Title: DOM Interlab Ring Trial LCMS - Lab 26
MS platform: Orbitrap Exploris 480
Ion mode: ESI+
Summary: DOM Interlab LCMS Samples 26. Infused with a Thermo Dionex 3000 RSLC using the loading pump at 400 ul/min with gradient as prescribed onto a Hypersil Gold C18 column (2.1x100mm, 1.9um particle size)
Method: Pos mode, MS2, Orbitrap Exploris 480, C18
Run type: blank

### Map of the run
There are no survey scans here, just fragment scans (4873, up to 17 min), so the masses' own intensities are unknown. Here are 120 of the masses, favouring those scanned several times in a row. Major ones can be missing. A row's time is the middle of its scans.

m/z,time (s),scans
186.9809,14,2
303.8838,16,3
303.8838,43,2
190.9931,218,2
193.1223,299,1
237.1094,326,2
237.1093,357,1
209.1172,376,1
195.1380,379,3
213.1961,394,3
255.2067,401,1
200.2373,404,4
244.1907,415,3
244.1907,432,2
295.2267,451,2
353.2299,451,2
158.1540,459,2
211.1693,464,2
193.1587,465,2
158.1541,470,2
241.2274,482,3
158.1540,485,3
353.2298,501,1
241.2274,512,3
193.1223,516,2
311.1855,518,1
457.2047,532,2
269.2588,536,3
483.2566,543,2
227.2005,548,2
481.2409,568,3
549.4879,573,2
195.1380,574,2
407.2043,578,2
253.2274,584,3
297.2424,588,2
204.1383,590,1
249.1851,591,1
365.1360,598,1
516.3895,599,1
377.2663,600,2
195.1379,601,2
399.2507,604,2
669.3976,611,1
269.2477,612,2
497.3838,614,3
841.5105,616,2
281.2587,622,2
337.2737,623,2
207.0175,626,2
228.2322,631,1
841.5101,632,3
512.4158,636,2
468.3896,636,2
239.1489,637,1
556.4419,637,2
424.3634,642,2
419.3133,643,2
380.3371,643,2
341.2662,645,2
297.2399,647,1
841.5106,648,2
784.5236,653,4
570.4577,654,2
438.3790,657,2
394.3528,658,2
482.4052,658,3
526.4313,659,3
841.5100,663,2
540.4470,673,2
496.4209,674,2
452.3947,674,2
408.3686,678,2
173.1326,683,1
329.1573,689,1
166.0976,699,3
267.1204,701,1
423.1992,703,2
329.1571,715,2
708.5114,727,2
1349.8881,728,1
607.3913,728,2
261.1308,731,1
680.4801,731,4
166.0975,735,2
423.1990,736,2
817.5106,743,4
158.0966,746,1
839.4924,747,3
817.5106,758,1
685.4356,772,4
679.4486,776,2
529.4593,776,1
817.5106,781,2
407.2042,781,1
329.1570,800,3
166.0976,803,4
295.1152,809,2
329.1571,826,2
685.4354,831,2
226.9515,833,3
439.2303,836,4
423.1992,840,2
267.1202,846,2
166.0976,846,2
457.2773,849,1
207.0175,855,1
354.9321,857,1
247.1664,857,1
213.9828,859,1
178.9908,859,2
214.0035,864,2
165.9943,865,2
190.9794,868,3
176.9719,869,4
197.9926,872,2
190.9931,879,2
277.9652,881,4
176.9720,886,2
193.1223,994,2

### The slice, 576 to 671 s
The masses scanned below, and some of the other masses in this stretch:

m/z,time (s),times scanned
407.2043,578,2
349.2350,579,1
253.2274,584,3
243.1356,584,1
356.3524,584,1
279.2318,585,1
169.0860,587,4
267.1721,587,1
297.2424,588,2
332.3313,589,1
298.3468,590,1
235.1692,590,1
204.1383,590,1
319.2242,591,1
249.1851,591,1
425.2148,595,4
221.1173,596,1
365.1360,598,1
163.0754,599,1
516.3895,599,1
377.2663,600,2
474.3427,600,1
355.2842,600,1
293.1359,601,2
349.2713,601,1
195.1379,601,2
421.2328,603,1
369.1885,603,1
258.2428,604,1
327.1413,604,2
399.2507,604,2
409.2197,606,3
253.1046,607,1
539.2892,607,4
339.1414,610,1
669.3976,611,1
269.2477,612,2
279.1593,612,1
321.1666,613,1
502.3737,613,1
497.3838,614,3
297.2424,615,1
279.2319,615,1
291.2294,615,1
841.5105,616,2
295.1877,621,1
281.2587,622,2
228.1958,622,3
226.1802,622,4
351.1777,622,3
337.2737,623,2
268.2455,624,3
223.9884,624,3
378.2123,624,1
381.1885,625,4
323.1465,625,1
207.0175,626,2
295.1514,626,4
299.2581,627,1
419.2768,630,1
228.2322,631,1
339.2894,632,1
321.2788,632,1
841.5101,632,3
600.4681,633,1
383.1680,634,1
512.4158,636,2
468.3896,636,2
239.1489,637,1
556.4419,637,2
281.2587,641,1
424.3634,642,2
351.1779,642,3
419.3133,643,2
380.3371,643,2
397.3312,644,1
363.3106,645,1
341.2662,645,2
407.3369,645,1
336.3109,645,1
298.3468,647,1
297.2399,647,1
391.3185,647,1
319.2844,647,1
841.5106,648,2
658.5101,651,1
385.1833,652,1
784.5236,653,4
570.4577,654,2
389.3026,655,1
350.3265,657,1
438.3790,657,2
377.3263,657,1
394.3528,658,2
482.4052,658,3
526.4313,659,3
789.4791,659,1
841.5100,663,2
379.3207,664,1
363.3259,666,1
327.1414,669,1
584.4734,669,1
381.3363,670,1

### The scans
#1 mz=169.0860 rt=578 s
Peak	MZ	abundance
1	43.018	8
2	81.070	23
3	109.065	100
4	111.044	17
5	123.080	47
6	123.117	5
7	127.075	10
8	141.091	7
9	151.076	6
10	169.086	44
Likely formula C9H12O3 ([M+H]+, ion C9H13O3+). (p = 0.83).
Fragment ions: m/z 43.018 C2H3O+; m/z 81.070 C6H9+ (loss of C3H4O3); m/z 109.065 C7H9O+ (loss of C2H4O2); m/z 111.044 C6H7O2+ (loss of C3H6O); m/z 123.080 C8H11O+ (loss of CH2O2); m/z 127.075 C7H11O2+ (loss of C2H2O); m/z 141.091 C8H13O2+ (loss of CO); m/z 151.076 C9H11O2+ (loss of H2O); m/z 169.086 C9H13O3+ precursor
Candidates for C9H12O3 [M+H]+, with the chance of each: 3-methyl-2-(3-oxobutyl)-2H-furan-5-one, CC(=O)CCC1OC(=O)C=C1C 0.27; 3,5-dimethyl-5-(2-oxopropyl)furan-2-one, CC(=O)CC1(C)C=C(C)C(=O)O1 0.14; CC(=O)CCC1=C(C)COC1=O (in silico) 0.05; something else 0.54

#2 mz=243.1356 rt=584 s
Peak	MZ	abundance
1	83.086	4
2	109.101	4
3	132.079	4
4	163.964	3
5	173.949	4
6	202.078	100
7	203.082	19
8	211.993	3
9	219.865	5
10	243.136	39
Ion formula C14H20NaO2+; adduct and structure open. This ion alone may not settle the call. Some main peaks are unassigned, so the spectrum may be mixed.

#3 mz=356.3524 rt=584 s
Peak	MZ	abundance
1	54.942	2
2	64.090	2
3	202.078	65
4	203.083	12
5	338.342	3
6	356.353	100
Tentative composition C22H46NO2+.

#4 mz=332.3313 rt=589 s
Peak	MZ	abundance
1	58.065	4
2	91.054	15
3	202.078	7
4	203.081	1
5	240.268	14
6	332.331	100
[M]+ of C23H42N; a weak lead is Benzyl-dimethyl-tetradecylammonium, CCCCCCCCCCCCCC[N+](C)(C)Cc1ccccc1 or something close to it. (p = 0.61). Likely class: Benzene and substituted derivatives.
Fragment ions: m/z 58.065 C3H8N+; m/z 91.054 C7H7+; m/z 240.268 C16H34N+ (loss of C7H8); m/z 332.331 C23H42N+ precursor

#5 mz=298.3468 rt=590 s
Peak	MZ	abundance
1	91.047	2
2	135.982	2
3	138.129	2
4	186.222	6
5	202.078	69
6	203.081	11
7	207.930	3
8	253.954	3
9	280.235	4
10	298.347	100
Tentative composition C20H44N+.

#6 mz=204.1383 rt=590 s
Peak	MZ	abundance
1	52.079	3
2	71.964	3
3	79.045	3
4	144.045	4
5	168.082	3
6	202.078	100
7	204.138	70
Tentative composition C13H18NO+.

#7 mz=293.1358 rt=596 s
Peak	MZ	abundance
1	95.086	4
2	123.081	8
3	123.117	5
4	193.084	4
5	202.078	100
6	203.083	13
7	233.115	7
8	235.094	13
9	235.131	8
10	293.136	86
Tentative composition C14H22NaO5+. This spectrum alone may not be enough to confirm it.

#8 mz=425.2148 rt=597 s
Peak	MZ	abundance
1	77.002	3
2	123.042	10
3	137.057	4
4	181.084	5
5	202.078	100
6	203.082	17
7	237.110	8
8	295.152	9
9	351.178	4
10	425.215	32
Tentative composition C20H34NaO8+. This spectrum alone may not be enough to confirm it. (p = 0.65).
Fragment ions: m/z 123.042 C5H8NaO2+; m/z 137.057 C6H10NaO2+; m/z 181.084 C8H14NaO3+; m/z 237.110 C11H18NaO4+; m/z 295.152 C14H24NaO5+; m/z 425.215 C20H34NaO8+ precursor

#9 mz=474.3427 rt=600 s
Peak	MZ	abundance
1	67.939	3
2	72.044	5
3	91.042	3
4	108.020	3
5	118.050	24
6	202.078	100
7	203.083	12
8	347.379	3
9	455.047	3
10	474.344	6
No confident formula. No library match.

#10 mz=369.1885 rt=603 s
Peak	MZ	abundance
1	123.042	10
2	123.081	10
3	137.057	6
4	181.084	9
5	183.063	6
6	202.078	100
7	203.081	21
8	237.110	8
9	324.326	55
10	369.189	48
Tentative composition C17H30NaO7+.

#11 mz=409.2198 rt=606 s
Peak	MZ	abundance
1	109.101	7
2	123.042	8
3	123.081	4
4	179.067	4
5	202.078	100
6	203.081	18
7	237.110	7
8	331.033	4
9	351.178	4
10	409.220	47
Tentative composition C20H34NaO7+. This scan alone may not settle the call.

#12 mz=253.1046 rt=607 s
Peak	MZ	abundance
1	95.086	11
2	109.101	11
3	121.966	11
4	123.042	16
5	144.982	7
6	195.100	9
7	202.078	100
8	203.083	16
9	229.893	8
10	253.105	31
Tentative composition C11H18NaO5+. This spectrum alone may not be enough to confirm it. Some main peaks are unassigned, so the spectrum may be mixed.

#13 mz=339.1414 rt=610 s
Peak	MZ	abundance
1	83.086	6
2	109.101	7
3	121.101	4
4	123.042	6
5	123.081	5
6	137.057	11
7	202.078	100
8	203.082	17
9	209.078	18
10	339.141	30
Tentative composition C15H24NaO7+.

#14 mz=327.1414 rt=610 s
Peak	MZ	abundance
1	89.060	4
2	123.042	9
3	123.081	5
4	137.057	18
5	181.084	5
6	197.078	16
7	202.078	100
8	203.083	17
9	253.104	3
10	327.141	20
Tentative composition C14H24NaO7+.

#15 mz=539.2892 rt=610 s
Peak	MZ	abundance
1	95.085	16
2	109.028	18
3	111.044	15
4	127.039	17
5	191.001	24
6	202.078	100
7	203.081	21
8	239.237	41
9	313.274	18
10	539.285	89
Ranked ion formulas (unconfirmed): C26H43N4O6S+ 0.22. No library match.

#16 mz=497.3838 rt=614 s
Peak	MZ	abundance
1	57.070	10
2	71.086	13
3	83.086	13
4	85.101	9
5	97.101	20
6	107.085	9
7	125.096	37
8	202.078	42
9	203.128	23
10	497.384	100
No confident formula. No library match.

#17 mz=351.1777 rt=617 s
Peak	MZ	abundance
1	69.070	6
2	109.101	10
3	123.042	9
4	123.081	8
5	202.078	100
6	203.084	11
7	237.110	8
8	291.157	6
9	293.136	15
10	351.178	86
Tentative composition C17H28NaO6+.

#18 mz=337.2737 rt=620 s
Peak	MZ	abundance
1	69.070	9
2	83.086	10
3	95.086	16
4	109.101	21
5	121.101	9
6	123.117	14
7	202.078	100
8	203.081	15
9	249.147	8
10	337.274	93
Likely formula C21H36O3 ([M+H]+, ion C21H37O3+).

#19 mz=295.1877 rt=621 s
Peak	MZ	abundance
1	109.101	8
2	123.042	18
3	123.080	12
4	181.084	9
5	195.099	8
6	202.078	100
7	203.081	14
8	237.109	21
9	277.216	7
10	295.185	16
Tentative composition C15H28NaO4+. This ion alone may not settle the call.

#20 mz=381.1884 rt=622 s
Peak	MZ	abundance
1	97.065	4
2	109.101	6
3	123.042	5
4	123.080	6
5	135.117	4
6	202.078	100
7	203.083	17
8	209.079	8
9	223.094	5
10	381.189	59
Likely formula C18H30O7 ([M+Na]+, ion C18H30NaO7+).

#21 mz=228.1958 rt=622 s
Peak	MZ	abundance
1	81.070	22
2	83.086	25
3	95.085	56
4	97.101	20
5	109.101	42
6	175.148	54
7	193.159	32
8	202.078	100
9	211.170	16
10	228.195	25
Ion formula C13H26NO2+; adduct and structure open. (p = 1.00).
Fragment ions: m/z 81.070 C6H9+; m/z 83.086 C6H11+; m/z 95.085 C7H11+; m/z 97.101 C7H13+; m/z 109.101 C8H13+; m/z 175.148 C13H19+ (loss of 2 H2O + NH3); m/z 193.159 C13H21O+ (loss of H2O + NH3); m/z 211.170 C13H23O2+ (loss of NH3); m/z 228.195 C13H26NO2+ precursor

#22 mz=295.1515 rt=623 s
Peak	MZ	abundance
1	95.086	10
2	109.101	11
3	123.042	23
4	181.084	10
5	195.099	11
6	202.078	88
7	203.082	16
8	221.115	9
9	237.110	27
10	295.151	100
Reads as magnesium adduct ion (MgC16H24O2Na+). (p = 0.56)

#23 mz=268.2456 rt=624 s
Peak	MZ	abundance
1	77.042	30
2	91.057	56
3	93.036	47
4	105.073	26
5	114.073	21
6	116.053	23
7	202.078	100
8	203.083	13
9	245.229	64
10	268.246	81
No confident formula. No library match.

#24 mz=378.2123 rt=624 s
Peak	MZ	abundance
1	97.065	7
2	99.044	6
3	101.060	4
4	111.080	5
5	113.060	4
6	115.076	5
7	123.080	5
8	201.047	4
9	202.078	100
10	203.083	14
Tentative composition C17H32NO8+. (p = 0.59).
Fragment ions: m/z 97.065 C6H9O+; m/z 99.044 C5H7O2+; m/z 101.060 C5H9O2+; m/z 111.080 C7H11O+; m/z 115.076 C6H11O2+; m/z 123.080 C8H11O+
Candidates for C17H28O8 [M+NH4]+, with the chance of each: C(OCC(COCC1CO1)(COCC1CO1)COCC1CO1)C1CO1 0.19; something else 0.81

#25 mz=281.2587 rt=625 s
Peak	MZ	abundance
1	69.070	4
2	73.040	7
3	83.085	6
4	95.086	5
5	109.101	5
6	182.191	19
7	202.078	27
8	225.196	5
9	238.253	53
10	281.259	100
Likely formula C17H32N2O ([M+H]+, ion C17H33N2O+). (p = 0.82).
Fragment ions: m/z 69.070 C5H9+; m/z 73.040 C2H5N2O+; m/z 83.085 C6H11+; m/z 95.086 C7H11+; m/z 109.101 C8H13+; m/z 182.191 C12H24N+ (loss of C5H9NO); m/z 225.196 C13H25N2O+ (loss of C4H8); m/z 238.253 C16H32N+ (loss of HNCO); m/z 281.259 C17H33N2O+ precursor

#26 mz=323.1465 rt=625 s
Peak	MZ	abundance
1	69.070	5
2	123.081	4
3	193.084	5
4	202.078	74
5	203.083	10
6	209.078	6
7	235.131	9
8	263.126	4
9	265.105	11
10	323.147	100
Tentative composition C15H24NaO6+.

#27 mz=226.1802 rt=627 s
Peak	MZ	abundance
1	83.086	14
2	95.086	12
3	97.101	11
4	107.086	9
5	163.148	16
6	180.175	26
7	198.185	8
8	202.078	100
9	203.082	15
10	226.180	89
Ion formula C13H24NO2+; adduct and structure open.

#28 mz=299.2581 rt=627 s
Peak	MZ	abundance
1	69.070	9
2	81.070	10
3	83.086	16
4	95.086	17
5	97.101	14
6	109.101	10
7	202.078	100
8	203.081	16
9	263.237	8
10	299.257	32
Likely formula C18H34O3 ([M+H]+, ion C18H35O3+).

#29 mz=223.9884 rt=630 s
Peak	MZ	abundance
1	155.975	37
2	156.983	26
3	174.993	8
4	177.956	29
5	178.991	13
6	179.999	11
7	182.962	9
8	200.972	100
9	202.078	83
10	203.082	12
Likely metal adduct ion. (p = 0.80)

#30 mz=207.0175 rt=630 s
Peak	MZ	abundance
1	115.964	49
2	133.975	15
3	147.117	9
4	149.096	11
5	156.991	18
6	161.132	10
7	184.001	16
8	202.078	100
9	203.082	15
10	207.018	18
No confident formula. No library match.

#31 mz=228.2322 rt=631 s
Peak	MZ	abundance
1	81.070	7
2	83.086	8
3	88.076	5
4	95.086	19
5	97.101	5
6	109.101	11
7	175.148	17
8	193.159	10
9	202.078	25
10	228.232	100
Likely formula C14H29NO ([M+H]+, ion C14H30NO+). (p = 0.93).
Fragment ions: m/z 81.070 C6H9+; m/z 83.086 C6H11+; m/z 88.076 C4H10NO+; m/z 95.086 C7H11+; m/z 97.101 C7H13+; m/z 109.101 C8H13+; m/z 228.232 C14H30NO+ precursor
Candidates for C14H29NO [M+H]+, with the chance of each: 2-aminotetradec-3-en-1-ol, CCCCCCCCCCC=CC(N)CO 0.27; something else 0.73

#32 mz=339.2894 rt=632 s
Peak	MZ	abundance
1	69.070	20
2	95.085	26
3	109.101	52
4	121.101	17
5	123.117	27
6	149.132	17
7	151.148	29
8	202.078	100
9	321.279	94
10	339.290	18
Ion formula C21H39O3+; adduct and structure open. (p = 1.00).
Fragment ions: m/z 69.070 C5H9+; m/z 95.085 C7H11+; m/z 109.101 C8H13+; m/z 121.101 C9H13+; m/z 123.117 C9H15+; m/z 149.132 C11H17+; m/z 151.148 C11H19+; m/z 321.279 C21H37O2+ (loss of H2O); m/z 339.290 C21H39O3+ precursor

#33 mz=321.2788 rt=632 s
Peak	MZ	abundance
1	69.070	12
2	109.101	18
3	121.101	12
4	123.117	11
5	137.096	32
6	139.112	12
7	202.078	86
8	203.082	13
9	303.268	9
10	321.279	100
Ion formula C21H37O2+; adduct and structure open.

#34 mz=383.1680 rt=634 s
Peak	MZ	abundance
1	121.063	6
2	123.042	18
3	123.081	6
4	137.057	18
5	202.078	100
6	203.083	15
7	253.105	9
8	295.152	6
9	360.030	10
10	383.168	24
Ranked ion formulas (unconfirmed): C17H28NaO8+ 0.19. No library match.

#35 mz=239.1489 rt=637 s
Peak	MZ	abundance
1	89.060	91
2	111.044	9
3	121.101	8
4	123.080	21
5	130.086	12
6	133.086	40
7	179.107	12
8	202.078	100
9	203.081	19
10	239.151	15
Tentative composition C10H23O6+. (p = 0.57).
Fragment ions: m/z 89.060 C4H9O2+; m/z 111.044 C6H7O2+; m/z 121.101 C9H13+; m/z 123.080 C8H11O+; m/z 133.086 C6H13O3+; m/z 239.151 C10H23O6+ precursor
Candidates for C10H22O6 [M+H]+, with the chance of each: pentaethylene glycol, OCCOCCOCCOCCOCCO 0.42; something else 0.58

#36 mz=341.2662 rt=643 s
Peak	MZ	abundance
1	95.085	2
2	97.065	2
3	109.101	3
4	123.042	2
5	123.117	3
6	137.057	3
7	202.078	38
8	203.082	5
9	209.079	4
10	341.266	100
Ion formula C18H38NaO4+; adduct and structure open. This ion alone may not settle the call.

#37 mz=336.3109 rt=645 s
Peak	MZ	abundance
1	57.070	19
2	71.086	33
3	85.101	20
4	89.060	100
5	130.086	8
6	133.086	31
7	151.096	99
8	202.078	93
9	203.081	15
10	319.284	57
[M+NH4]+ of C18H38O4; a weak lead is Triethylene Glycol Monododecyl Ether, CCCCCCCCCCCCOCCOCCOCCO or something close to it. (p = 0.68). Likely class: Organooxygen compounds.
Fragment ions: m/z 57.070 C4H9+; m/z 71.086 C5H11+; m/z 85.101 C6H13+; m/z 151.096 C6H15O4+; m/z 319.284 C18H39O4+ (loss of NH3)

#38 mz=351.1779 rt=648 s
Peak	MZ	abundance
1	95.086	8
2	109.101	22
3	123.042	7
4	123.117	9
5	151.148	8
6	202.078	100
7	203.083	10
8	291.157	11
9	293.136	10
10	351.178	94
Tentative composition C17H28NaO6+.

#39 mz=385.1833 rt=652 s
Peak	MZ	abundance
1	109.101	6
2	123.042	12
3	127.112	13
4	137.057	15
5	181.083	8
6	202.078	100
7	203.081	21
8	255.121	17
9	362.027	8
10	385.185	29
Tentative composition C17H30NaO8+.

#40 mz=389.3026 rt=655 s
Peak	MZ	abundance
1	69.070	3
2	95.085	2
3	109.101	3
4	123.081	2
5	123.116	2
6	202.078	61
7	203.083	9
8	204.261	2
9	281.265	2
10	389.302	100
Ranked ion formulas (unconfirmed): C23H42NaO3+ 0.22. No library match.

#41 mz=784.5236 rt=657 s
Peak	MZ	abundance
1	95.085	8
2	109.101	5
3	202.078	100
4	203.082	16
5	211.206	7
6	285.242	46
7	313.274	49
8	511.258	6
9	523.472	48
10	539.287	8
Level 3: SQDG 14:0_16:0 | C39H74O12S | [M+NH4]+.
Fragment ions: m/z 95.085 C7H11+; m/z 109.101 C8H13+; m/z 211.206 C14H27O+; m/z 285.242 C17H33O3+; m/z 313.274 C19H37O3+; m/z 511.258 C23H43O10S+; m/z 523.472 C33H63O4+; m/z 539.287 C25H47O10S+

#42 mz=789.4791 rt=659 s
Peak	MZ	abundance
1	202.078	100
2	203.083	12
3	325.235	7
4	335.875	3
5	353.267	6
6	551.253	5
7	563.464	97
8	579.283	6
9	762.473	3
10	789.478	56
Probably SQDG 30:0, C39H74O12S, as [M+Na]+. This ion alone may not settle the call. (p = 0.80).
Fragment ions: m/z 325.235 C17H34NaO4+; m/z 353.267 C19H38NaO4+; m/z 551.253 C25H43O11S+; m/z 563.464 C33H64NaO5+; m/z 579.283 C27H47O11S+; m/z 789.478 C39H74NaO12S+ precursor

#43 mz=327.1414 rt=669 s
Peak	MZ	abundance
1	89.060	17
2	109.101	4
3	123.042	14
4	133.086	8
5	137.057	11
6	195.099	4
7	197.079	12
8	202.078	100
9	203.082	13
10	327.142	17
Tentative composition C14H24NaO7+.

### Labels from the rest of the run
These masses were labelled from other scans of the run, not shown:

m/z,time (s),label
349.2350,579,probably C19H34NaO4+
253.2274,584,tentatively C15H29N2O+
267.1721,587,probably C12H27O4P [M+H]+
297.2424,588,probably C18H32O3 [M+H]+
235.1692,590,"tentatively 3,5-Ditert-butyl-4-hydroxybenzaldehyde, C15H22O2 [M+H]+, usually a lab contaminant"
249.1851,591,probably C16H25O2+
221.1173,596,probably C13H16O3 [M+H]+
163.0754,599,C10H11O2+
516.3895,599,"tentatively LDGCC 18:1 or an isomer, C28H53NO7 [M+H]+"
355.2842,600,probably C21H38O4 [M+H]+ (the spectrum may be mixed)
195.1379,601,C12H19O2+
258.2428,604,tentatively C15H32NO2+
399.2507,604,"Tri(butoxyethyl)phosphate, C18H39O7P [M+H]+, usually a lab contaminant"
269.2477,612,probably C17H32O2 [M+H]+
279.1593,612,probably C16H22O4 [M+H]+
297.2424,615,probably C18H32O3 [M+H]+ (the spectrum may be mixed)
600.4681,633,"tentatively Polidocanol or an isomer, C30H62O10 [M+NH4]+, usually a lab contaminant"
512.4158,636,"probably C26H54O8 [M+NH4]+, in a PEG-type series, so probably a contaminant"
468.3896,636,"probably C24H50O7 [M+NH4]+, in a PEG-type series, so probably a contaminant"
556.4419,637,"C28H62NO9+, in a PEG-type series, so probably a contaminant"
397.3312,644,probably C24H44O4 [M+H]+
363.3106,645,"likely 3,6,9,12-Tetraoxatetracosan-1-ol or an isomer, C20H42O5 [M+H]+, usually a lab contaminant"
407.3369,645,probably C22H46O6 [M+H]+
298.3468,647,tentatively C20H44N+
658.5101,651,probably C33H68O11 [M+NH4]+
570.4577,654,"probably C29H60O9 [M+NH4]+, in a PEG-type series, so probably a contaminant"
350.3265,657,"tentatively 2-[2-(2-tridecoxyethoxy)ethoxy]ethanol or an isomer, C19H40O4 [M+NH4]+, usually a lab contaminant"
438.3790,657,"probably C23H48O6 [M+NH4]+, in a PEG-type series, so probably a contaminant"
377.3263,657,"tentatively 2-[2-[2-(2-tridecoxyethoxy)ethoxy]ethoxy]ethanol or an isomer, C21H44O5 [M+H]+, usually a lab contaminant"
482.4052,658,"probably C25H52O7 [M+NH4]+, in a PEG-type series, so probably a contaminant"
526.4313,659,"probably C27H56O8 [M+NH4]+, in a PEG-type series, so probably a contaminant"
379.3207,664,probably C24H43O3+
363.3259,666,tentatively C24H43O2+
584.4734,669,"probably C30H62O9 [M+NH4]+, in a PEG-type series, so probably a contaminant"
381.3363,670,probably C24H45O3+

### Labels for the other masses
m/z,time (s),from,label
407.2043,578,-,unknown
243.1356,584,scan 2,probably C14H20NaO2+ (the spectrum may be mixed)
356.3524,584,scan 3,tentatively C22H46NO2+
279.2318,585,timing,probably [M+H-H2O]+ of the molecule that gives 297.2424 (C18H32O3)
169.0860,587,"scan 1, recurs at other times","probably C9H12O3 [M+H]+ (perhaps background, or a peak's tail)"
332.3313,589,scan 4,"tentatively Benzyl-dimethyl-tetradecylammonium or an isomer, C23H42N [M]+, usually a lab contaminant"
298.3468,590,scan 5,tentatively C20H44N+
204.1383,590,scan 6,tentatively C13H18NO+
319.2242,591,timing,probably [M+Na]+ of the molecule that gives 297.2424 (C18H32O3)
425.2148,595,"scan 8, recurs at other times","tentatively C20H34NaO8+ (perhaps background, or a peak's tail)"
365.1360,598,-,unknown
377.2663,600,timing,probably [M+Na]+ of the molecule that gives 355.2842 (C21H38O4)
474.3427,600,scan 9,unknown
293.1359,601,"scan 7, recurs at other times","tentatively C14H22NaO5+ (perhaps background, or a peak's tail)"
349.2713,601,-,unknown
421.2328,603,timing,"probably [M+Na]+ of the molecule that gives 399.2507 (Tri(butoxyethyl)phosphate), usually a lab contaminant"
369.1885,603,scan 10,tentatively C17H30NaO7+
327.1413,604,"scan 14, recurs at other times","tentatively C14H24NaO7+ (perhaps background, or a peak's tail)"
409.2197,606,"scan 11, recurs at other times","tentatively C20H34NaO7+ (perhaps background, or a peak's tail)"
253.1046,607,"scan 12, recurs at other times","tentatively C11H18NaO5+ (the spectrum may be mixed) (perhaps background, or a peak's tail)"
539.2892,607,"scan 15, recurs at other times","unknown (perhaps background, or a peak's tail)"
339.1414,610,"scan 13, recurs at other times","tentatively C15H24NaO7+ (perhaps background, or a peak's tail)"
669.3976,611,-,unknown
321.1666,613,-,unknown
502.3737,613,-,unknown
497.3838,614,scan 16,unknown
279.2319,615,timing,probably [M+H-H2O]+ of the molecule that gives 297.2424 (C18H32O3)
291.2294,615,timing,probably [M+Na]+ of the molecule that gives 269.2477 (C17H32O2)
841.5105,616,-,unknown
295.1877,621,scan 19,tentatively C15H28NaO4+
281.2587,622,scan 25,probably C17H32N2O [M+H]+
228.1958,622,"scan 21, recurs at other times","C13H26NO2+ (perhaps background, or a peak's tail)"
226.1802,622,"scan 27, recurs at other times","probably C13H24NO2+ (perhaps background, or a peak's tail)"
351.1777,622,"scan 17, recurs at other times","tentatively C17H28NaO6+ (perhaps background, or a peak's tail)"
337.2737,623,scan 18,probably C21H36O3 [M+H]+
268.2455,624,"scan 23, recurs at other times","unknown (perhaps background, or a peak's tail)"
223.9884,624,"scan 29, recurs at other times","probably a metal adduct ion (perhaps background, or a peak's tail)"
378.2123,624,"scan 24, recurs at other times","tentatively C17H32NO8+ (perhaps background, or a peak's tail)"
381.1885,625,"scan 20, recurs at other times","probably C18H30O7 [M+Na]+ (perhaps background, or a peak's tail)"
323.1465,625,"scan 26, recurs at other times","tentatively C15H24NaO6+ (perhaps background, or a peak's tail)"
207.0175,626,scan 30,unknown
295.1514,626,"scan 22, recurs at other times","probably a magnesium adduct ion (perhaps background, or a peak's tail)"
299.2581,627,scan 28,probably C18H34O3 [M+H]+
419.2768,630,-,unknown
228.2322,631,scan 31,probably C14H29NO [M+H]+
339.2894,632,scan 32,C21H39O3+
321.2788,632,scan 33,probably C21H37O2+
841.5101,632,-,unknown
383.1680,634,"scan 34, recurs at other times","unknown (perhaps background, or a peak's tail)"
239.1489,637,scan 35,tentatively C10H23O6+
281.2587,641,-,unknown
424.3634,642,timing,probably [M+NH4]+ of the molecule that gives 407.3369 (C22H46O6)
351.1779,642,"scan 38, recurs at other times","tentatively C17H28NaO6+ (perhaps background, or a peak's tail)"
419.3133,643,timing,probably [M+Na]+ of the molecule that gives 397.3312 (C24H44O4)
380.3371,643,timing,"probably [M+NH4]+ of the molecule that gives 363.3106 (likely 3,6,9,12-Tetraoxatetracosan-1-ol or an isomer), usually a lab contaminant"
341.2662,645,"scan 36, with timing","probably [M+Na]+ of the molecule that gives 336.3109 (tentatively Triethylene Glycol Monododecyl Ether or an isomer), usually a lab contaminant"
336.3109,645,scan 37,"tentatively Triethylene Glycol Monododecyl Ether or an isomer, C18H38O4 [M+NH4]+, usually a lab contaminant"
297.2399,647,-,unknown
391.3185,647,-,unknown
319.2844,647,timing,"probably [M+H]+ of the molecule that gives 336.3109 (tentatively Triethylene Glycol Monododecyl Ether or an isomer), usually a lab contaminant"
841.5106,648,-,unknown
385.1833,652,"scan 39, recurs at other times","tentatively C17H30NaO8+ (perhaps background, or a peak's tail)"
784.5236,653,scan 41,"SQDG 14:0_16:0, C39H74O12S [M+NH4]+"
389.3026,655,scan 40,unknown
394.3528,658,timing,"probably [M+NH4]+ of the molecule that gives 377.3263 (C21H44O5), usually a lab contaminant"
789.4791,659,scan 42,"likely SQDG 30:0, C39H74O12S [M+Na]+"
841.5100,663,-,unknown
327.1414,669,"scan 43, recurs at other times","tentatively C14H24NaO7+ (perhaps background, or a peak's tail)"

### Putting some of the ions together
- At 588 s, 3 masses probably come from one molecule, C18H32O3: 297.2424 [M+H]+, 319.2242 [M+Na]+ and 279.2318 [M+H-H2O]+.
- At 600 s, 2 masses probably come from one molecule, C21H38O4: 355.2842 [M+H]+ and 377.2663 [M+Na]+.
- At 604 s, 2 masses probably come from one molecule, Tri(butoxyethyl)phosphate (C18H39O7P), usually a lab contaminant: 399.2507 [M+H]+ and 421.2328 [M+Na]+.
- At 612 s, 2 masses probably come from one molecule, C17H32O2: 269.2477 [M+H]+ and 291.2294 [M+Na]+.
- At 615 s, 2 masses probably come from one molecule, C18H32O3: 297.2424 [M+H]+ and 279.2319 [M+H-H2O]+.
- At 644 s, 2 masses probably come from one molecule, C24H44O4: 397.3312 [M+H]+ and 419.3133 [M+Na]+.
- At 645 s, 2 masses probably come from one molecule, likely 3,6,9,12-Tetraoxatetracosan-1-ol or an isomer (C20H42O5), usually a lab contaminant: 363.3106 [M+H]+ and 380.3371 [M+NH4]+.
- At 645 s, 2 masses probably come from one molecule, C22H46O6: 407.3369 [M+H]+ and 424.3634 [M+NH4]+.
- At 645 s, 3 masses probably come from one molecule, tentatively Triethylene Glycol Monododecyl Ether or an isomer (C18H38O4), usually a lab contaminant: 336.3109 [M+NH4]+, 319.2844 [M+H]+ and 341.2662 [M+Na]+.
- At 657 s, 2 masses probably come from one molecule, tentatively 2-[2-[2-(2-tridecoxyethoxy)ethoxy]ethoxy]ethanol or an isomer (C21H44O5), usually a lab contaminant: 377.3263 [M+H]+ and 394.3528 [M+NH4]+.